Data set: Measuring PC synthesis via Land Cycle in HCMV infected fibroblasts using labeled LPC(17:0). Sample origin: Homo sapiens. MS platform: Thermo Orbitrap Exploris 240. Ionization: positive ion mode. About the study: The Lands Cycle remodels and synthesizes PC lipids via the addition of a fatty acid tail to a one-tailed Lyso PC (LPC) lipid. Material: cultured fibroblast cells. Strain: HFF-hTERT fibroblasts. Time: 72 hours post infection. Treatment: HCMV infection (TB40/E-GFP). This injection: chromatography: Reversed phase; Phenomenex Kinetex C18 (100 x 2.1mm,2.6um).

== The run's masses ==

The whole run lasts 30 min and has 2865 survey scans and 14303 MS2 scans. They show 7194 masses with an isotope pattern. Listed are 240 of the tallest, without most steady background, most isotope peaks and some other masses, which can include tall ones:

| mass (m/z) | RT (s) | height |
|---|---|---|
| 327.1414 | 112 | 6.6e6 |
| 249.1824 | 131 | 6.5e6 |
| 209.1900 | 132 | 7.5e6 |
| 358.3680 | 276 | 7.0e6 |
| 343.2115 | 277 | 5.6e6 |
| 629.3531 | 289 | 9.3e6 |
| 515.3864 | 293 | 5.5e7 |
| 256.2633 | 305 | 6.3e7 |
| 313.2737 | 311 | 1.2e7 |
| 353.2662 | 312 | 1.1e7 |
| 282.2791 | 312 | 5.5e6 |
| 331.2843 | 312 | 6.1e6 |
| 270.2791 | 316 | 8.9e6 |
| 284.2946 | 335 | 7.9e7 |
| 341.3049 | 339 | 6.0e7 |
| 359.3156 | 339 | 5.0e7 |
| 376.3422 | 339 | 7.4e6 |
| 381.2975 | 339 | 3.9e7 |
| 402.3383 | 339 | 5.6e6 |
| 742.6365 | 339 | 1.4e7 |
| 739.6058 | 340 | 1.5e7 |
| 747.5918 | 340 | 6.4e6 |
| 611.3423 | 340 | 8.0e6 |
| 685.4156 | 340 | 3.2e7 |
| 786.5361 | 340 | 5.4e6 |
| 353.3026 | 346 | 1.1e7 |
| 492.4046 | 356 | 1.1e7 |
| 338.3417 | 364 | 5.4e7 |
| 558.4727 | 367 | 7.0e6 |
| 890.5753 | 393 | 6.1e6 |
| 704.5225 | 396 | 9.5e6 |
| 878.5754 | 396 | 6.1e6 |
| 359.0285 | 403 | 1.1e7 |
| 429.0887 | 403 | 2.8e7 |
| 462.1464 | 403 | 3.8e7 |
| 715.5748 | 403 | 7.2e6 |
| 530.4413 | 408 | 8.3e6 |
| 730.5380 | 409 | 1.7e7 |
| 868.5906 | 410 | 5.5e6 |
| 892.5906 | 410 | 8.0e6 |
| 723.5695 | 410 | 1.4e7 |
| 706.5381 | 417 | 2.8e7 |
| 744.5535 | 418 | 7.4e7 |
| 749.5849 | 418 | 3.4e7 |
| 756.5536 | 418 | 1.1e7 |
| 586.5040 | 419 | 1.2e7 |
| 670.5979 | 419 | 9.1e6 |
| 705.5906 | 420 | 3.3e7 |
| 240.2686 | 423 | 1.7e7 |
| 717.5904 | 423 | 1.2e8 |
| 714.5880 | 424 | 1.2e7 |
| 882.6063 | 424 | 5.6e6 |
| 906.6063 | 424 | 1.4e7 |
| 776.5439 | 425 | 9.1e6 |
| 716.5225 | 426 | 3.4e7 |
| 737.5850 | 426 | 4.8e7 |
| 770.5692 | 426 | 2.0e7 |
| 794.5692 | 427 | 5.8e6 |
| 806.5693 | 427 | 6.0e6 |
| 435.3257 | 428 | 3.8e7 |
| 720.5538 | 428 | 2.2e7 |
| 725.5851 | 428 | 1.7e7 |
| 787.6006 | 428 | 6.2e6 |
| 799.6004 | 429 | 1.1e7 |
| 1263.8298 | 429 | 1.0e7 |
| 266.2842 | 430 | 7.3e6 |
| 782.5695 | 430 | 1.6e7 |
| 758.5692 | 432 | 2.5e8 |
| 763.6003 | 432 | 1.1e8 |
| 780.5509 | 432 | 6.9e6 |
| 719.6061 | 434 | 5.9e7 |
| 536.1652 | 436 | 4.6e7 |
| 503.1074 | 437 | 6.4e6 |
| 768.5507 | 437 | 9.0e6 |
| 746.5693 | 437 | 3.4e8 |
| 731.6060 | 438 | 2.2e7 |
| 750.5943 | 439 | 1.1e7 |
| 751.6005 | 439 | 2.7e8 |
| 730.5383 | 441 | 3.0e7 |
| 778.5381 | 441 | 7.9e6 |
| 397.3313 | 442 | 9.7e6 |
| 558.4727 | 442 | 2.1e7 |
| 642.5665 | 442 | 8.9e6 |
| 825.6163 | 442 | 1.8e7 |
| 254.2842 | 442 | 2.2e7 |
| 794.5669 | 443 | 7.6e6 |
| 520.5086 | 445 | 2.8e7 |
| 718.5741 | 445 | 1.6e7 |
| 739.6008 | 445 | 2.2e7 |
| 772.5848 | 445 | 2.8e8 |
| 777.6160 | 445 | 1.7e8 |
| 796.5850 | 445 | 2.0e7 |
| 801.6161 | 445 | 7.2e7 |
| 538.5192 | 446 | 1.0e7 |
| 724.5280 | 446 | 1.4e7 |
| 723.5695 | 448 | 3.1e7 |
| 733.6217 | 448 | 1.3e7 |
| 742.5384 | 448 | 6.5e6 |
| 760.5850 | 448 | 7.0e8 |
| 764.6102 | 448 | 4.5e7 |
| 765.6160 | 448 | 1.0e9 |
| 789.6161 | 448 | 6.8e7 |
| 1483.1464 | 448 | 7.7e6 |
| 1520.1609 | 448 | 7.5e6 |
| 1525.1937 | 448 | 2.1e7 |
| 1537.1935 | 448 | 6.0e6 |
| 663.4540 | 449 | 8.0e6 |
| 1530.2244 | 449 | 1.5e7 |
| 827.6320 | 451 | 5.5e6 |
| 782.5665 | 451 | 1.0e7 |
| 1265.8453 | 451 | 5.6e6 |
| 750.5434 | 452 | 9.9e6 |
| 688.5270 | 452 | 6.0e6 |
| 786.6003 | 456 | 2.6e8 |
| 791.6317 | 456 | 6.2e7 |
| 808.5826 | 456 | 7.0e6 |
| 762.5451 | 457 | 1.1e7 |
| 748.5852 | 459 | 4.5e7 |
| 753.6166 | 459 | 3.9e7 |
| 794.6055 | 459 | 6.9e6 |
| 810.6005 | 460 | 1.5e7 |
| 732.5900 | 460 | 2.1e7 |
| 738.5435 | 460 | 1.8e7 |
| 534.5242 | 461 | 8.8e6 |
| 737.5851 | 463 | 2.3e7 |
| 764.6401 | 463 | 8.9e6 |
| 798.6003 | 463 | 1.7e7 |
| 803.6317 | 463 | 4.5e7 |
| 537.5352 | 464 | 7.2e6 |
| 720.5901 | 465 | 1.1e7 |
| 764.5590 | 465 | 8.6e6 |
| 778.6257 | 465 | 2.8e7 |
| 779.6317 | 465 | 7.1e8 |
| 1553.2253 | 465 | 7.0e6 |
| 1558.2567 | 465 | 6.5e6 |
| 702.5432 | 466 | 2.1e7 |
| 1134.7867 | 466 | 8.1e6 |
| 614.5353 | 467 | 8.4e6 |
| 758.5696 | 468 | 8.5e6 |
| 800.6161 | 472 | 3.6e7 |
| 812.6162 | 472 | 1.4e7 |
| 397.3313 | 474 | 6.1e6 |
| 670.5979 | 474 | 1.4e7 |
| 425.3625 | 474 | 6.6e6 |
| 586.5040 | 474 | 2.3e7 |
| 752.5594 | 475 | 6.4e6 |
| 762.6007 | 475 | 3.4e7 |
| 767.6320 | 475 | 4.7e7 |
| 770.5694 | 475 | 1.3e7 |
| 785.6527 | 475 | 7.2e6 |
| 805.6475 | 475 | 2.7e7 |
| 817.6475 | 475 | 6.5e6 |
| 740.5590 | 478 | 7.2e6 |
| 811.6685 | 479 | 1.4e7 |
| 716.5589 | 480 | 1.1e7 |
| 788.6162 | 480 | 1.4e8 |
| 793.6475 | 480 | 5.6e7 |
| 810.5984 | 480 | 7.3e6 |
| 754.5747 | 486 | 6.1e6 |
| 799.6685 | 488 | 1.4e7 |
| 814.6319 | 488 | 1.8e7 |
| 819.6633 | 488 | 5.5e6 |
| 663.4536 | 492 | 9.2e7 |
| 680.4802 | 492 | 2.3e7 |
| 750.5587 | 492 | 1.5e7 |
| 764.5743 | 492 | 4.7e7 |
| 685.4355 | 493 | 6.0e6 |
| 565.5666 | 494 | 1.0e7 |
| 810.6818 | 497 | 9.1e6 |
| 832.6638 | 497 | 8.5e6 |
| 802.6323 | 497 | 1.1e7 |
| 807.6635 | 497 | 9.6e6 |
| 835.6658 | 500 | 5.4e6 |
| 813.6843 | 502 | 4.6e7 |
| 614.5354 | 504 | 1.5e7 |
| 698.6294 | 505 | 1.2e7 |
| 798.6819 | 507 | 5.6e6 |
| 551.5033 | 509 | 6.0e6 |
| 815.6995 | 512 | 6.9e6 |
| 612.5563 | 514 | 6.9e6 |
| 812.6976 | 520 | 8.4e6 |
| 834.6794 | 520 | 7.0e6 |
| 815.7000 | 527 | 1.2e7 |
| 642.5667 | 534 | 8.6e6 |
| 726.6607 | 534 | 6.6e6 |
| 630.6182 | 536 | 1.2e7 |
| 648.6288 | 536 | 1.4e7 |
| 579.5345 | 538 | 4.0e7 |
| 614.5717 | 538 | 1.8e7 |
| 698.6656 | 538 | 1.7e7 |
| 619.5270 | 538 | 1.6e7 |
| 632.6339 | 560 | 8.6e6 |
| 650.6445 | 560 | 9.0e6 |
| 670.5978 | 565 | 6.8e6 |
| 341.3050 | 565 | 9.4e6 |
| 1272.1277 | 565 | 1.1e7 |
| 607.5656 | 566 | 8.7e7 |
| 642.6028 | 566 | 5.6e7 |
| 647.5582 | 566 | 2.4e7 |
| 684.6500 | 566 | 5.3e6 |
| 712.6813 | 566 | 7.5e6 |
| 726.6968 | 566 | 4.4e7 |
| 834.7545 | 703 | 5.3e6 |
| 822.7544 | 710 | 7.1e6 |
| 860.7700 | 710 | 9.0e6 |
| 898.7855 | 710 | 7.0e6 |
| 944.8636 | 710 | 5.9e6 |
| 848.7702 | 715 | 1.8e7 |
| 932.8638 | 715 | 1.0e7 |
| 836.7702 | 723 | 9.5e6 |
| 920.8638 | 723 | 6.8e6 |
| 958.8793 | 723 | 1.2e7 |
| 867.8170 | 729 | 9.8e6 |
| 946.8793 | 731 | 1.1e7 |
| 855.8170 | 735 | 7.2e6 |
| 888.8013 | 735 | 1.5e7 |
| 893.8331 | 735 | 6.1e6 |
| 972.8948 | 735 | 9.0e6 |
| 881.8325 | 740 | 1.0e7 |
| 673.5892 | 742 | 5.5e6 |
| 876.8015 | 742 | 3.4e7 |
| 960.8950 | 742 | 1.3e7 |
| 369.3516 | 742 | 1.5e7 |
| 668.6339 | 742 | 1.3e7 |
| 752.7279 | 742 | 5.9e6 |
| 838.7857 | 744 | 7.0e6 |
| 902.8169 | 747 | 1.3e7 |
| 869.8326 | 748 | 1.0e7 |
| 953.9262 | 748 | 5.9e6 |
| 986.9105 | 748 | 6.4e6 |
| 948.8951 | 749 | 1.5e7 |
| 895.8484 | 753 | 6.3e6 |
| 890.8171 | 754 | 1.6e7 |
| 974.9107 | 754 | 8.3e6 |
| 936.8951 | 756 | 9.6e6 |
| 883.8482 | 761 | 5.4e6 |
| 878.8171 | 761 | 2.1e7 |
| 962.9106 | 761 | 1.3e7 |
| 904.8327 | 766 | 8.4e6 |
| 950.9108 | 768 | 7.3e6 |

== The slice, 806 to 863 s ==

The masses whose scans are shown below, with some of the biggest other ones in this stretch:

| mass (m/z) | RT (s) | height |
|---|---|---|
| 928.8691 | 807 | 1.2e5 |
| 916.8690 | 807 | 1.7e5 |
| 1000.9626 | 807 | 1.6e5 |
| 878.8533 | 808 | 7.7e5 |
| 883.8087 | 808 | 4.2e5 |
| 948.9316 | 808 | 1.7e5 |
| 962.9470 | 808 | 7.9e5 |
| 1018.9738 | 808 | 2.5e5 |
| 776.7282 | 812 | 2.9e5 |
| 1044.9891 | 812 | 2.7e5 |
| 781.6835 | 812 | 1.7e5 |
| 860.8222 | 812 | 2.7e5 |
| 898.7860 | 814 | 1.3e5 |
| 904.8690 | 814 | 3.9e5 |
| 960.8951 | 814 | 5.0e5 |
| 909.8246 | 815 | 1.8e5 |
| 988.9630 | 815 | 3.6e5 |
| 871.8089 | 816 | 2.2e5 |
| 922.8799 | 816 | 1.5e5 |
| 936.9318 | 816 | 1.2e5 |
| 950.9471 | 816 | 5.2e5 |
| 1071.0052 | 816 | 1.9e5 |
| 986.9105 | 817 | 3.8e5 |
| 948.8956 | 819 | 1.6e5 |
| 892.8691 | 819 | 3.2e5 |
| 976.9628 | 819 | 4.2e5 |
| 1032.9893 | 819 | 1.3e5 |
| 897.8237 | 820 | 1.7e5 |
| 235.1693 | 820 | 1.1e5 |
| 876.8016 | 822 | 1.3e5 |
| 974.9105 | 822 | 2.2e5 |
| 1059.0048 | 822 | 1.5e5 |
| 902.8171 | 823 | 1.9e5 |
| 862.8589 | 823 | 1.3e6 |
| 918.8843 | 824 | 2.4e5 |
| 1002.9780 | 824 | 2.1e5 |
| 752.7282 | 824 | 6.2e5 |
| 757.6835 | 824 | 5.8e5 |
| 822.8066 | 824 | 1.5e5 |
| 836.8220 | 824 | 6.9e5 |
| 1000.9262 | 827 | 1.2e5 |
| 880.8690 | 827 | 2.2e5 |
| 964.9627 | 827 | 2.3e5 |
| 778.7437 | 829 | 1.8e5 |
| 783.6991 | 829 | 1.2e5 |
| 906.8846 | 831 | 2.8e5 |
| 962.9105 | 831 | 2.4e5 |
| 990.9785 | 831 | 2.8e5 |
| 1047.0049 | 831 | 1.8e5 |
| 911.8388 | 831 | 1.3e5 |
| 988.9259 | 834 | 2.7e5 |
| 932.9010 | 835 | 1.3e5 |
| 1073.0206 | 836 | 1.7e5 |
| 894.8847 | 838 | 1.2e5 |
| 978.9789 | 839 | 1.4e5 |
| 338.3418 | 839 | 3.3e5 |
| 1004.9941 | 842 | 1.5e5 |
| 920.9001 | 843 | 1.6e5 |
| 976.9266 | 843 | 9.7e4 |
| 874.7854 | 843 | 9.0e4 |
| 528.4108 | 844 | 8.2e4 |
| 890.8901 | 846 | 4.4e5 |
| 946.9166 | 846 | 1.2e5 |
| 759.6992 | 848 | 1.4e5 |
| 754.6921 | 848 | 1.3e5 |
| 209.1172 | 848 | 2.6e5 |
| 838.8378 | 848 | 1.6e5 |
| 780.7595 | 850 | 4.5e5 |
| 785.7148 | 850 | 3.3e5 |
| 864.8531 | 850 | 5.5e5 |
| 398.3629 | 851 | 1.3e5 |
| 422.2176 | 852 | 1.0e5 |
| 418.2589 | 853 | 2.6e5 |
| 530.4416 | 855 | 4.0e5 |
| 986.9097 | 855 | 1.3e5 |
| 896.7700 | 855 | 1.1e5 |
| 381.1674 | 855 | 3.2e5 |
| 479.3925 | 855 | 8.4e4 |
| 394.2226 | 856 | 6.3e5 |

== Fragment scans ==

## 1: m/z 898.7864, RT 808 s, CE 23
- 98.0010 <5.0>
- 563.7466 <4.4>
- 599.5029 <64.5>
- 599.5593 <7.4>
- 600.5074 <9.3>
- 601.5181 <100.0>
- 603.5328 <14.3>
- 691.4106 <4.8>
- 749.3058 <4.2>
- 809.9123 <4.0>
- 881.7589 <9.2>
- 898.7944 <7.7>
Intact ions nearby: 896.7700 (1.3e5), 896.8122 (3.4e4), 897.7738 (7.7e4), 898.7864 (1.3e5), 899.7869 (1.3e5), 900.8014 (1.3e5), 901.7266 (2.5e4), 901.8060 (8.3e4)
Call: Ion C57H104NO6+, likely [M+NH4]+ of C57H100O6; structure open. (p = 0.97). Likely class: Glycerolipids.
Peak formulas, by exact mass: 898.7944: C57H104NO6+ precursor | 881.7589: C57H101O6+ (NH3 lost) | 603.5328: C39H71O4+ | 601.5181: C39H69O4+ | 599.5593: C37H75O5+ | 599.5029: C39H67O4+

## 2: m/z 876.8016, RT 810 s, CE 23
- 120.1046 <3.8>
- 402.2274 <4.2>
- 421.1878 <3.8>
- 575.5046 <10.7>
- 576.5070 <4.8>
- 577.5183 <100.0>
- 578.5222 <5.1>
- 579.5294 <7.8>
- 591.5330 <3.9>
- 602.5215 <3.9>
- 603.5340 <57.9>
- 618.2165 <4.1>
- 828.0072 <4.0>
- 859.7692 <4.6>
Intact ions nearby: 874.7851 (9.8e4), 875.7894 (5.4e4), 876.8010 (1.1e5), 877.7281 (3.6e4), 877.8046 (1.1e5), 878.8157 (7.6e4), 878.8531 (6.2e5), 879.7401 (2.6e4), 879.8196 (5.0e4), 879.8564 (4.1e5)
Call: triacylglycerol; TG 52:2; C55H102O6; [M+NH4]+.
Peak formulas, by exact mass: 603.5340: C39H71O4+ | 577.5183: C37H69O4+ | 575.5046: C37H67O4+

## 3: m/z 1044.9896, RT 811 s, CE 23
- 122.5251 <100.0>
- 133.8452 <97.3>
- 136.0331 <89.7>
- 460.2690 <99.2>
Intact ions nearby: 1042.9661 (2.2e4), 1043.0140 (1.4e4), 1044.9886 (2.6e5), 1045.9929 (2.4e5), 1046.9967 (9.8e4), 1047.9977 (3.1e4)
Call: Ion formula probably C67H130NO6+. Much of the strong signal is not assigned to this ion.

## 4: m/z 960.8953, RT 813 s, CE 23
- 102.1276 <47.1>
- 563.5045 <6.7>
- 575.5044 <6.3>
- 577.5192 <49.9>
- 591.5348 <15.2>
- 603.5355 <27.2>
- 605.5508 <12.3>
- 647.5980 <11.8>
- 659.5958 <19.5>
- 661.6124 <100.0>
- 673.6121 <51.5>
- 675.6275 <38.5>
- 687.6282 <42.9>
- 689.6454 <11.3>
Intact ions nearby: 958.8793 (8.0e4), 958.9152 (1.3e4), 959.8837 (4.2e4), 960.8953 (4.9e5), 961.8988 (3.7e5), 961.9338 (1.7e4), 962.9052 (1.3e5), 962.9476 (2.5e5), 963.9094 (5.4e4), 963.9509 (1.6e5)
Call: Composition C61H118NO6+; not identified further. (p = 1.00).
Peak formulas, by exact mass: 689.6454: C45H85O4+ | 687.6282: C45H83O4+ | 675.6275: C44H83O4+ | 673.6121: C44H81O4+ | 661.6124: C43H81O4+ | 659.5958: C43H79O4+ | 647.5980: C42H79O4+ | 605.5508: C39H73O4+ | 603.5355: C39H71O4+ | 591.5348: C38H71O4+ | 577.5192: C37H69O4+ | 575.5044: C37H67O4+ | 563.5045: C36H67O4+

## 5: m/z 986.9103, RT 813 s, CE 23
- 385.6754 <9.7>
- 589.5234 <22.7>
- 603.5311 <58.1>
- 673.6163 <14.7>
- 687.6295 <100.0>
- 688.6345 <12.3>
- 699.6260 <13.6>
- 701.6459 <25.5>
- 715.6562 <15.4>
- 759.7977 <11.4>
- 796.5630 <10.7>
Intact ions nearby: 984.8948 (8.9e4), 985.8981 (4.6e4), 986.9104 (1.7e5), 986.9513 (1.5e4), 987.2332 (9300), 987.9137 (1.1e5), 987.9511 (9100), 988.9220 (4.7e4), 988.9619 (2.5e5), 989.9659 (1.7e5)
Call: Level 3: TG 60:3 | C63H116O6 | [M+NH4]+.
Peak formulas, by exact mass: 701.6459: C46H85O4+ | 687.6295: C45H83O4+

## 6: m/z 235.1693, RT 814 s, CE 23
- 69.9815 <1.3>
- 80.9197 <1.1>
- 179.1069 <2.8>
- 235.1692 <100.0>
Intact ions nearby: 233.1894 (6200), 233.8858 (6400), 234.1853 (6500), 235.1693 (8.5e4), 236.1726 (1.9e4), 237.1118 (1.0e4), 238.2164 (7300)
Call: Composition C15H23O2+; not identified further. (p = 0.93).
Peak formulas, by exact mass: 235.1692: C15H23O2+ precursor | 179.1069: C11H15O2+ (C4H8 lost)

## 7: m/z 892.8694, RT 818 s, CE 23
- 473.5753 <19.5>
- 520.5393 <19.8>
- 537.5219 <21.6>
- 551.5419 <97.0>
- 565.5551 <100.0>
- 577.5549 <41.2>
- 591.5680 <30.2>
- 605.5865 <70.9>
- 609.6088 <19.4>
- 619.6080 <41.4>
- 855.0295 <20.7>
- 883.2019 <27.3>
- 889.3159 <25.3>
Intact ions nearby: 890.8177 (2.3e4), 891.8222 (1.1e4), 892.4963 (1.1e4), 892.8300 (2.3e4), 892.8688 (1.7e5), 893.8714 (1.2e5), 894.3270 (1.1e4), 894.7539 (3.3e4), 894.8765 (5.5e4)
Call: Ion formula probably C57H114NO5+.

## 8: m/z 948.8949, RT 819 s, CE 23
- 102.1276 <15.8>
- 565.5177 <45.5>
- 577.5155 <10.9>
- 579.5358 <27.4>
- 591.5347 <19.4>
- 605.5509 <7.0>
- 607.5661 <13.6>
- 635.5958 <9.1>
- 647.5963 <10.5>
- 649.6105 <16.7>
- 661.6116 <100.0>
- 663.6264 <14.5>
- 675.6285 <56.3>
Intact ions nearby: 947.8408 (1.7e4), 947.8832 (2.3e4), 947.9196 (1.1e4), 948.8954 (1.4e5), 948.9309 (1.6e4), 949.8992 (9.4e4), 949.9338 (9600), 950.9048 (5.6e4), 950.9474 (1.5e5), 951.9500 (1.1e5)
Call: Composition C60H118NO6+; not identified further. (p = 0.99).
Peak formulas, by exact mass: 675.6285: C44H83O4+ | 663.6264: C43H83O4+ | 661.6116: C43H81O4+ | 647.5963: C42H79O4+ | 635.5958: C41H79O4+ | 607.5661: C39H75O4+ | 605.5509: C39H73O4+ | 591.5347: C38H71O4+ | 579.5358: C37H71O4+ | 565.5177: C36H69O4+

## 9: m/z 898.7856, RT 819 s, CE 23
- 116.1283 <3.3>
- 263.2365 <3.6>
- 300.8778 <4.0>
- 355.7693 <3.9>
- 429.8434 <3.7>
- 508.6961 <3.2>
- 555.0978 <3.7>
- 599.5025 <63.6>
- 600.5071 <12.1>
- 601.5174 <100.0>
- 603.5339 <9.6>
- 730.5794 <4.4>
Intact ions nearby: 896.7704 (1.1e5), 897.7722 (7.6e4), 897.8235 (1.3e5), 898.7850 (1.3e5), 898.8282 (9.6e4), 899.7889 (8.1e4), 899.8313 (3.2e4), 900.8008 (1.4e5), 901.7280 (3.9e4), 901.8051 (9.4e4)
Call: Ion C57H104NO6+, likely [M+NH4]+ of C57H100O6; structure open. (p = 0.97). Likely class: Glycerolipids.
Peak formulas, by exact mass: 603.5339: C39H71O4+ | 601.5174: C39H69O4+ | 599.5025: C39H67O4+

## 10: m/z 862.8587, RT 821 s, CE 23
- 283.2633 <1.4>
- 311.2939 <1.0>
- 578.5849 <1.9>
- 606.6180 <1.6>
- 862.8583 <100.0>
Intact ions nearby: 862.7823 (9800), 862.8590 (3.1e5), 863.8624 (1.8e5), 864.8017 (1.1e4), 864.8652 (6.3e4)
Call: Ion formula probably C56H112NO4+. This ion alone may not settle the call. (p = 0.68).
Peak formulas, by exact mass: 862.8583: C56H112NO4+ precursor | 606.6180: C40H80NO2+ | 311.2939: C20H39O2+ | 283.2633: C18H35O2+

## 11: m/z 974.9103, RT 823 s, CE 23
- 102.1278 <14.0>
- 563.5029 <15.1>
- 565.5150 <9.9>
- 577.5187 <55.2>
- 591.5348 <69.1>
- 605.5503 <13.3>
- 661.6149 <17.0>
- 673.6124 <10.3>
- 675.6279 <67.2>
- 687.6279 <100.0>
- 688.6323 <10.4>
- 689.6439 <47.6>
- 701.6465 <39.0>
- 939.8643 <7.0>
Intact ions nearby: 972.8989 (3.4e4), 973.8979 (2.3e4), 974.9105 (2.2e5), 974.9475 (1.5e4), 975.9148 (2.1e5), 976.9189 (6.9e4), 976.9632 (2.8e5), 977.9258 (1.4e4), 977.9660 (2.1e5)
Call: Composition C62H120NO6+; not identified further. (p = 1.00). Likely class: Glycerolipids.
Peak formulas, by exact mass: 689.6439: C45H85O4+ | 687.6279: C45H83O4+ | 675.6279: C44H83O4+ | 673.6124: C44H81O4+ | 605.5503: C39H73O4+ | 591.5348: C38H71O4+ | 577.5187: C37H69O4+ | 563.5029: C36H67O4+

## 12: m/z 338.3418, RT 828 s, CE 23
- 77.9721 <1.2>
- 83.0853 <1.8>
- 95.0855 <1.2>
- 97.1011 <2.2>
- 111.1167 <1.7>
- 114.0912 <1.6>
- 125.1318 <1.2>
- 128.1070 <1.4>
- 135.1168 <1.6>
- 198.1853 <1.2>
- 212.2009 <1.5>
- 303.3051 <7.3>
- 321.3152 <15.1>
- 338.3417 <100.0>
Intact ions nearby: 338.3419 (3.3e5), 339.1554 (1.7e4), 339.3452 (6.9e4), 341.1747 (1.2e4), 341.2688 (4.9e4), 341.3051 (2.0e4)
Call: Ion C22H44NO+, likely [M+H]+ of C22H43NO; structure open. (p = 0.95). Likely class: Fatty Acyls.
Peak formulas, by exact mass: 338.3417: C22H44NO+ precursor | 321.3152: C22H41O+ (NH3 lost) | 303.3051: C22H39+ (H2O + NH3 lost) | 212.2009: C13H26NO+ | 198.1853: C12H24NO+ | 135.1168: C10H15+ | 128.1070: C7H14NO+ | 125.1318: C9H17+ | 114.0912: C6H12NO+ | 111.1167: C8H15+ | 97.1011: C7H13+ | 95.0855: C7H11+ | 83.0853: C6H11+

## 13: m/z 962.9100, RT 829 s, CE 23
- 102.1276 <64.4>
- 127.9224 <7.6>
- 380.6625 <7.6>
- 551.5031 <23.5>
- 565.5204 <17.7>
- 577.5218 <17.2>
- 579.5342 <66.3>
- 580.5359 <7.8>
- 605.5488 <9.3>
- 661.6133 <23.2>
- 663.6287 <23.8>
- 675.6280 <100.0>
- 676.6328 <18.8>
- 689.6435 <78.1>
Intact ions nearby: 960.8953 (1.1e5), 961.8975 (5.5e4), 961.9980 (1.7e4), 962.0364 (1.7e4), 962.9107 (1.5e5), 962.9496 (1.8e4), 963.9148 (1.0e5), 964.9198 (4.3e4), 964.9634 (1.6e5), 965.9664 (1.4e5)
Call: Composition C61H120NO6+; not identified further. (p = 1.00). Likely class: Glycerolipids.
Peak formulas, by exact mass: 689.6435: C45H85O4+ | 675.6280: C44H83O4+ | 663.6287: C43H83O4+ | 661.6133: C43H81O4+ | 605.5488: C39H73O4+ | 579.5342: C37H71O4+ | 565.5204: C36H69O4+ | 551.5031: C35H67O4+

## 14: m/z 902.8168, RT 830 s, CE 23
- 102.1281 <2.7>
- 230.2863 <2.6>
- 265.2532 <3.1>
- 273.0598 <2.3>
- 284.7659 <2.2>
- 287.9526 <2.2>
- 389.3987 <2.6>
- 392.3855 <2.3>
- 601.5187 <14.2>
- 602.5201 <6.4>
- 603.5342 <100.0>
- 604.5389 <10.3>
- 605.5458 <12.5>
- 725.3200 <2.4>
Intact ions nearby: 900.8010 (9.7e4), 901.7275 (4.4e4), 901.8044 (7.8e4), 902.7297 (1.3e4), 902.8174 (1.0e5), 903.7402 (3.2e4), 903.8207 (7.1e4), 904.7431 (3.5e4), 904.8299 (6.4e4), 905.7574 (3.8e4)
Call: triacylglycerol; TG 54:3; C57H104O6; [M+NH4]+.
Peak formulas, by exact mass: 603.5342: C39H71O4+ | 601.5187: C39H69O4+

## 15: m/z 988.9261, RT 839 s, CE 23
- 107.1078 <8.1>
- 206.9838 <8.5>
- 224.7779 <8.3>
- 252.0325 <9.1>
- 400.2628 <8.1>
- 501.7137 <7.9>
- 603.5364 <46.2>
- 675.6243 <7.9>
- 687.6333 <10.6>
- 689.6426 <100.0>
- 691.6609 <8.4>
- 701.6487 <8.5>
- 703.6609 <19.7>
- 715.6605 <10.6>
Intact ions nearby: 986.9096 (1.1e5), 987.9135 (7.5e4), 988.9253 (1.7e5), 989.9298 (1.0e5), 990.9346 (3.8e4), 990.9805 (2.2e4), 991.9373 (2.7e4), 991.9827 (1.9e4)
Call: Level 3: TG 60:2 | C63H118O6 | [M+NH4]+. Only the total of carbons and double bonds is known.
Peak formulas, by exact mass: 715.6605: C47H87O4+ | 703.6609: C46H87O4+ | 691.6609: C45H87O4+ | 689.6426: C45H85O4+

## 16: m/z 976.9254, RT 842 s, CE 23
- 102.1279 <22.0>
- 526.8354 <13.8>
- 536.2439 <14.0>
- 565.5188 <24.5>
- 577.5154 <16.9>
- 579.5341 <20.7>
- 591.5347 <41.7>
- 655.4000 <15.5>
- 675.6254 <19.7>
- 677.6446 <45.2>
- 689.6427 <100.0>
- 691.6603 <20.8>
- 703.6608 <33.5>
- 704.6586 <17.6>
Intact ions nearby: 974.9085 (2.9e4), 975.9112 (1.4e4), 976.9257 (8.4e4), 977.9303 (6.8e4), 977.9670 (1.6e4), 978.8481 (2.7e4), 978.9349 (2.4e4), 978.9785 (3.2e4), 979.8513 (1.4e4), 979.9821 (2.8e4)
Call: Composition C62H122NO6+; not identified further. (p = 0.99). Likely class: Glycerolipids.
Peak formulas, by exact mass: 703.6608: C46H87O4+ | 691.6603: C45H87O4+ | 689.6427: C45H85O4+ | 677.6446: C44H85O4+ | 591.5347: C38H71O4+ | 579.5341: C37H71O4+ | 565.5188: C36H69O4+

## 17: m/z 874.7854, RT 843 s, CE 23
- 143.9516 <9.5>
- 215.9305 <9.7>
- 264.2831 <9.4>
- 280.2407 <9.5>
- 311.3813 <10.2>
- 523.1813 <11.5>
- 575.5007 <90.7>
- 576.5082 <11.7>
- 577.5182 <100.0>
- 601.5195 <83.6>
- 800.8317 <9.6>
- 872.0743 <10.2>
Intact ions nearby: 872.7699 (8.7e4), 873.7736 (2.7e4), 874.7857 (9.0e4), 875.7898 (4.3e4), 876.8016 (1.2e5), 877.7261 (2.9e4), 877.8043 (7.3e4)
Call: Lipid: TG 52:3 (C55H100O6, [M+NH4]+).
Peak formulas, by exact mass: 601.5195: C39H69O4+ | 577.5182: C37H69O4+

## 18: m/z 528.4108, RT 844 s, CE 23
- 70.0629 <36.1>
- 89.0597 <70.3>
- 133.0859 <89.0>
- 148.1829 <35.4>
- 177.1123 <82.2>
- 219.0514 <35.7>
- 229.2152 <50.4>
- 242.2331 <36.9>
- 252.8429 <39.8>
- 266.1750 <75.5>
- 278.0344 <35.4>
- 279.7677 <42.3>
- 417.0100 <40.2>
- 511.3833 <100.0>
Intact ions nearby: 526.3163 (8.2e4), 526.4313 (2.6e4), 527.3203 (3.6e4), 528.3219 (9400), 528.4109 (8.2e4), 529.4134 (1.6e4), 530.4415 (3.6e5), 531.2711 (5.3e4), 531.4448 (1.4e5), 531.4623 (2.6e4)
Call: Composition C26H58NO9+; not identified further. (p = 0.98). Likely class: Organooxygen compounds.
Peak formulas, by exact mass: 511.3833: C26H55O9+ (NH3 lost) | 266.1750: C15H24NO3+ | 229.2152: C14H29O2+ | 177.1123: C8H17O4+ | 133.0859: C6H13O3+ | 89.0597: C4H9O2+

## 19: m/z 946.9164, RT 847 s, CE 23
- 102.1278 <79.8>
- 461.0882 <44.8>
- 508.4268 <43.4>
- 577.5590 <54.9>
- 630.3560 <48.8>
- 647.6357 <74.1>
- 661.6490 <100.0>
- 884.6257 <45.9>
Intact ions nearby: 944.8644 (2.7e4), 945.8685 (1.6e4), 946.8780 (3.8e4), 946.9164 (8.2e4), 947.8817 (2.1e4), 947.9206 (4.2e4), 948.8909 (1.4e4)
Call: Ion formula probably C61H120NO5+.

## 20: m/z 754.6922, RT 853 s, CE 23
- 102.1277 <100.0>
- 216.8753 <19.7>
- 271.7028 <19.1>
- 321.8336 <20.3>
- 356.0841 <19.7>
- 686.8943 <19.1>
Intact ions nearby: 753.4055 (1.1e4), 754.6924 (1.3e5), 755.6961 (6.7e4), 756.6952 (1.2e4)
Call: Ion formula probably C46H92NO6+. (p = 0.68)

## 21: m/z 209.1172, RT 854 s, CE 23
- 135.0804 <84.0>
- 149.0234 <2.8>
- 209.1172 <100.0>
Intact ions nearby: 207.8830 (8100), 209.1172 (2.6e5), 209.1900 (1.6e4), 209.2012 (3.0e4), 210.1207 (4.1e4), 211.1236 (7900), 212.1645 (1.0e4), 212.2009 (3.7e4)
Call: Ion C12H17O3+, likely [M+H]+ of C12H16O3; structure open. (p = 0.84).
Peak formulas, by exact mass: 209.1172: C12H17O3+ precursor | 135.0804: C9H11O+ (C3H6O2 lost)

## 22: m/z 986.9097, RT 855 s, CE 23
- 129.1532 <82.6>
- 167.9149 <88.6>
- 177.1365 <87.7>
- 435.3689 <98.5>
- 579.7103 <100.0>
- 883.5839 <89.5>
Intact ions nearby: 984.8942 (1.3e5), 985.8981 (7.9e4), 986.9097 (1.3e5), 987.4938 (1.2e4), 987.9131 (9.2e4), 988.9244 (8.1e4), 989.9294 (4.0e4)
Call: Ion formula probably C63H120NO6+. This scan alone may not settle the call.

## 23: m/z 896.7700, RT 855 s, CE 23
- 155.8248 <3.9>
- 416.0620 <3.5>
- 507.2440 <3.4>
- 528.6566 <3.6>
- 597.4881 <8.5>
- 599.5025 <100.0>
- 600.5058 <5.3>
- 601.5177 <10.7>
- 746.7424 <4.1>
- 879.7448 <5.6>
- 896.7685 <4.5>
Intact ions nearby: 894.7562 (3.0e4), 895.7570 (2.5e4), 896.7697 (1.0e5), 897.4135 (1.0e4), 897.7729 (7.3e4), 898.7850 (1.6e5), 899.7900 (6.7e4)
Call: Lipid: TG 54:6 (C57H98O6, [M+NH4]+). Only the total of carbons and double bonds is known.
Peak formulas, by exact mass: 896.7685: C57H102NO6+ precursor | 879.7448: C57H99O6+ (NH3 lost) | 601.5177: C39H69O4+ | 599.5025: C39H67O4+ | 597.4881: C39H65O4+

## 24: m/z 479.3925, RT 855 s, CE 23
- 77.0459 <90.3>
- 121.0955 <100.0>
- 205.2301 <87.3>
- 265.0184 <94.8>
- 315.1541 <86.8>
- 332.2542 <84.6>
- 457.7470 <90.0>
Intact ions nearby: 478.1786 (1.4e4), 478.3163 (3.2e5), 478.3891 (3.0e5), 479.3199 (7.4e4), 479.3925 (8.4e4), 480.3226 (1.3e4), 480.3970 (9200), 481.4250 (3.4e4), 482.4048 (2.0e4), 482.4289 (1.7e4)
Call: Ion formula probably C29H52NO4+. The selected precursor is its M+1 isotope peak.

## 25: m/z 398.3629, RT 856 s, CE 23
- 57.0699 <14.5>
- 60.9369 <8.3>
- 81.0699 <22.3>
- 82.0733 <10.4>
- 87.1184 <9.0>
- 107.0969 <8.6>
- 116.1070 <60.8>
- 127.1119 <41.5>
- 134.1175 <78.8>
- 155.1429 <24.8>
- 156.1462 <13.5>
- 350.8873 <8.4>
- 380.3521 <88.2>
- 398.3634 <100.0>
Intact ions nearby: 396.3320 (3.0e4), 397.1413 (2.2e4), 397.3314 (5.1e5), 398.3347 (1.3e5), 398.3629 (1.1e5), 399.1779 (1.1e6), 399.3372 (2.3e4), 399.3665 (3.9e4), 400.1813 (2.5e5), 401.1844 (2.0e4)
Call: Tentatively the lipid FA 18:1 amide of diisopropanolamine (C24H47NO3, [M+H]+). (p = 0.58) The spectrum may be mixed.
Peak formulas, by exact mass: 398.3634: C24H48NO3+ precursor | 380.3521: C24H46NO2+ (H2O lost) | 155.1429: C10H19O+ | 134.1175: C6H16NO2+ | 127.1119: C8H15O+ | 116.1070: C6H14NO+ | 81.0699: C6H9+ | 57.0699: C4H9+

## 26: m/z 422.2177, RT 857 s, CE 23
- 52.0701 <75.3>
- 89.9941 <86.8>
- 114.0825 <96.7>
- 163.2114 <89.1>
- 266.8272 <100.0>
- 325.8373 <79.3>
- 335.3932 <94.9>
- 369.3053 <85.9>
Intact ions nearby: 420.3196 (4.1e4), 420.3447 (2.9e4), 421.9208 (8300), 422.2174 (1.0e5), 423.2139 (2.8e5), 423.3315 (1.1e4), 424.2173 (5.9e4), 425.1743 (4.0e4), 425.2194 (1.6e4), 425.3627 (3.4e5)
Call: Ion formula probably C22H32NO7+. This scan alone may not settle the call. Much of the strong signal is not assigned to this ion.

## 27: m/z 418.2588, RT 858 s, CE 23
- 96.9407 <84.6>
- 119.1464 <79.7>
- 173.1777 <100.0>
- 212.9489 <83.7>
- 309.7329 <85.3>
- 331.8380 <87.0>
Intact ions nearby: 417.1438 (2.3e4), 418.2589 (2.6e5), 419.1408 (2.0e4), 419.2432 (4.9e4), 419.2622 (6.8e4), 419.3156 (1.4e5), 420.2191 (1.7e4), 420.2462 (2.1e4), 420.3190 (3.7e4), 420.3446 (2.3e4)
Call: Ion formula probably C24H36NO5+.

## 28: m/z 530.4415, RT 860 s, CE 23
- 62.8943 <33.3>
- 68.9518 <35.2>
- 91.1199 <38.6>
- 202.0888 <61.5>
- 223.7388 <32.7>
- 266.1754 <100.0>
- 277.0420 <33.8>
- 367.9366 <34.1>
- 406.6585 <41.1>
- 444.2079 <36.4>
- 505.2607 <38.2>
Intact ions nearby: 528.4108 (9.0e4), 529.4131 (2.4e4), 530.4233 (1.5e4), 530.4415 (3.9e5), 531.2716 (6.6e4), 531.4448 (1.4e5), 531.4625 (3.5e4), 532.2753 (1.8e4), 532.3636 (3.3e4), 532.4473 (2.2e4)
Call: Composition C30H60NO6+; not identified further. This scan alone may not settle the call. Much of the strong signal is not assigned to this ion.

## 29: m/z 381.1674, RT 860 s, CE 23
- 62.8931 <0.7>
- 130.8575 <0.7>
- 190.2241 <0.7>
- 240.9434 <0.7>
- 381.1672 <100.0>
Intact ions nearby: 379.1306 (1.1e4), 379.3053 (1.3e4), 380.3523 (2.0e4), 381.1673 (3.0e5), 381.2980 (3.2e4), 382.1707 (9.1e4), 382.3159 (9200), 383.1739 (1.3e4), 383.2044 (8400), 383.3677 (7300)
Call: Ion formula probably C21H26NaO5+. This ion alone may not settle the call.

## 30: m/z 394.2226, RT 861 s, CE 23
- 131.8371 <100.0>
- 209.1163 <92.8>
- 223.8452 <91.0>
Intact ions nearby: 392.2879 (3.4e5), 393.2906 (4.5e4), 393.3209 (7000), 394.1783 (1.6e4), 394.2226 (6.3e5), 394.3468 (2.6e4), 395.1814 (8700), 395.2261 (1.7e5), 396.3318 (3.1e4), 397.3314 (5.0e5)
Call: Ion formula probably C21H32NO6+. This scan alone may not settle the call.

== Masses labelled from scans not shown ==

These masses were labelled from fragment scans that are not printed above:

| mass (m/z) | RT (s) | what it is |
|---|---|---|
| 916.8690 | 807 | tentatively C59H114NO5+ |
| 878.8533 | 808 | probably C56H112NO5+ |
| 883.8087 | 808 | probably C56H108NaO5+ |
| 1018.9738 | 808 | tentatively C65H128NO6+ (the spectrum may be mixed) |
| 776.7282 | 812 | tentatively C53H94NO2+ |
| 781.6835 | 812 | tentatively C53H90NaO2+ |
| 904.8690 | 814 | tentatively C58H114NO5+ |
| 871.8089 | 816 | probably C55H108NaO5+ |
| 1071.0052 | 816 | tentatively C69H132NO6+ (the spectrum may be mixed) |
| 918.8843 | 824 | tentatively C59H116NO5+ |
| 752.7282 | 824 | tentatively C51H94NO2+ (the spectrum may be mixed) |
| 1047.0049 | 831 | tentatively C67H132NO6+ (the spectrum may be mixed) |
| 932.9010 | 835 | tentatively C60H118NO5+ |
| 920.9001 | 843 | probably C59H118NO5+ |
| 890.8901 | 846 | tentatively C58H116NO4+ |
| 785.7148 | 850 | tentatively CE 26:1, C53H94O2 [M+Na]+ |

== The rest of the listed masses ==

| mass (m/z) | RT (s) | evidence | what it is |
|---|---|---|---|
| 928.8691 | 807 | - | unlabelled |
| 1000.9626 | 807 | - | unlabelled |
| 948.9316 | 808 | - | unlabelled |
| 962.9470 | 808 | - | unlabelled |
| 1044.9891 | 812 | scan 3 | tentatively C67H130NO6+ (the spectrum may be mixed) |
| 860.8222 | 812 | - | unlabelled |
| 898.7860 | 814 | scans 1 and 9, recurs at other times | probably C57H100O6 [M+NH4]+ (perhaps background, or a peak's tail) |
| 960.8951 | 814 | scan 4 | C61H118NO6+ |
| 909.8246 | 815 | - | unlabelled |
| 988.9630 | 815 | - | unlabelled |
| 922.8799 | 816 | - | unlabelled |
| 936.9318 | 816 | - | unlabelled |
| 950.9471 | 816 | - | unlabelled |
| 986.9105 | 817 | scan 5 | TG 60:3, C63H116O6 [M+NH4]+ |
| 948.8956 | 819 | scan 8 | C60H118NO6+ |
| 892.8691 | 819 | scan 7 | tentatively C57H114NO5+ |
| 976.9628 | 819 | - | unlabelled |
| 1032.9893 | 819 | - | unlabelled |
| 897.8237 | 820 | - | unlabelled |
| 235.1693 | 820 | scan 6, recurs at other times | C15H23O2+ (perhaps background, or a peak's tail) |
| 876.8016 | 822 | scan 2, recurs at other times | TG 52:2, C55H102O6 [M+NH4]+ (perhaps background, or a peak's tail) |
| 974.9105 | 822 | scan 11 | C62H120NO6+ |
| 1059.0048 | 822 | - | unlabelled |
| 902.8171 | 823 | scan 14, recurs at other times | TG 54:3, C57H104O6 [M+NH4]+ (perhaps background, or a peak's tail) |
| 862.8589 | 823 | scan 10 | tentatively C56H112NO4+ |
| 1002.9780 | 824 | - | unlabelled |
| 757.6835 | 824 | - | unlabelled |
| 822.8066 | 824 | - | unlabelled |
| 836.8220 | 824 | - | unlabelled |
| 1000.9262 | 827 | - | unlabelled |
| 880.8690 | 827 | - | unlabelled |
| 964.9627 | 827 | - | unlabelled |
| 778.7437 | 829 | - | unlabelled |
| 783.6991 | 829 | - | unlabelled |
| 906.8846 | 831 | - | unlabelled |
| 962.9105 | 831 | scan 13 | C61H120NO6+ |
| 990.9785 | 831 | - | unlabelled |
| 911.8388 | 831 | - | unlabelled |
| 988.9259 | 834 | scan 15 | TG 60:2, C63H118O6 [M+NH4]+ |
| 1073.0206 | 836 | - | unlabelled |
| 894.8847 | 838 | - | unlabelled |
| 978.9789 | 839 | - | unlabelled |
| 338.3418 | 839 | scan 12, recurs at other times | probably C22H43NO [M+H]+ (perhaps background, or a peak's tail) |
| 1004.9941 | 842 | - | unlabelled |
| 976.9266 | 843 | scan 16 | C62H122NO6+ |
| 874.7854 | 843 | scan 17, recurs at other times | TG 52:3, C55H100O6 [M+NH4]+ (perhaps background, or a peak's tail) |
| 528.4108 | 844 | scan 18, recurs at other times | C26H58NO9+ (perhaps background, or a peak's tail) |
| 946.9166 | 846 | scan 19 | tentatively C61H120NO5+ |
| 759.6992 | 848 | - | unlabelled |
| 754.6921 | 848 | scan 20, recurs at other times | tentatively C46H92NO6+ (perhaps background, or a peak's tail) |
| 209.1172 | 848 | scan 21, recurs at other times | probably C12H16O3 [M+H]+ (perhaps background, or a peak's tail) |
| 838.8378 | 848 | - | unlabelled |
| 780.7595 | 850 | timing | probably [M+NH4]+ of the molecule that gives 785.7148 (tentatively CE 26:1) |
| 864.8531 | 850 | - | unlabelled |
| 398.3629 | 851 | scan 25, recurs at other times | tentatively FA 18:1 amide of diisopropanolamine, C24H47NO3 [M+H]+ (the spectrum may be mixed), usually a lab contaminant (perhaps background, or a peak's tail) |
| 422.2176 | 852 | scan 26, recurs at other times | tentatively C22H32NO7+ (the spectrum may be mixed) (perhaps background, or a peak's tail) |
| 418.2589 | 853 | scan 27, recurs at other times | tentatively C24H36NO5+ (perhaps background, or a peak's tail) |
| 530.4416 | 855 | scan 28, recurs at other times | probably C30H60NO6+ (the spectrum may be mixed) (perhaps background, or a peak's tail) |
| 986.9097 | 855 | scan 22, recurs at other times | tentatively C63H120NO6+ (perhaps background, or a peak's tail) |
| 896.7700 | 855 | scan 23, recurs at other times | TG 54:6, C57H98O6 [M+NH4]+ (perhaps background, or a peak's tail) |
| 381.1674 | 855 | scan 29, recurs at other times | tentatively C21H26NaO5+ (perhaps background, or a peak's tail) |
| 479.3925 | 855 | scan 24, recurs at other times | perhaps an isotope peak of C29H52NO4+ (perhaps background, or a peak's tail) |
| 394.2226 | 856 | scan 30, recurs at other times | tentatively C21H32NO6+ (perhaps background, or a peak's tail) |

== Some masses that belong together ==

- At 850 s, 2 masses probably come from one molecule, tentatively CE 26:1 (C53H94O2): 785.7148 [M+Na]+ and 780.7595 [M+NH4]+.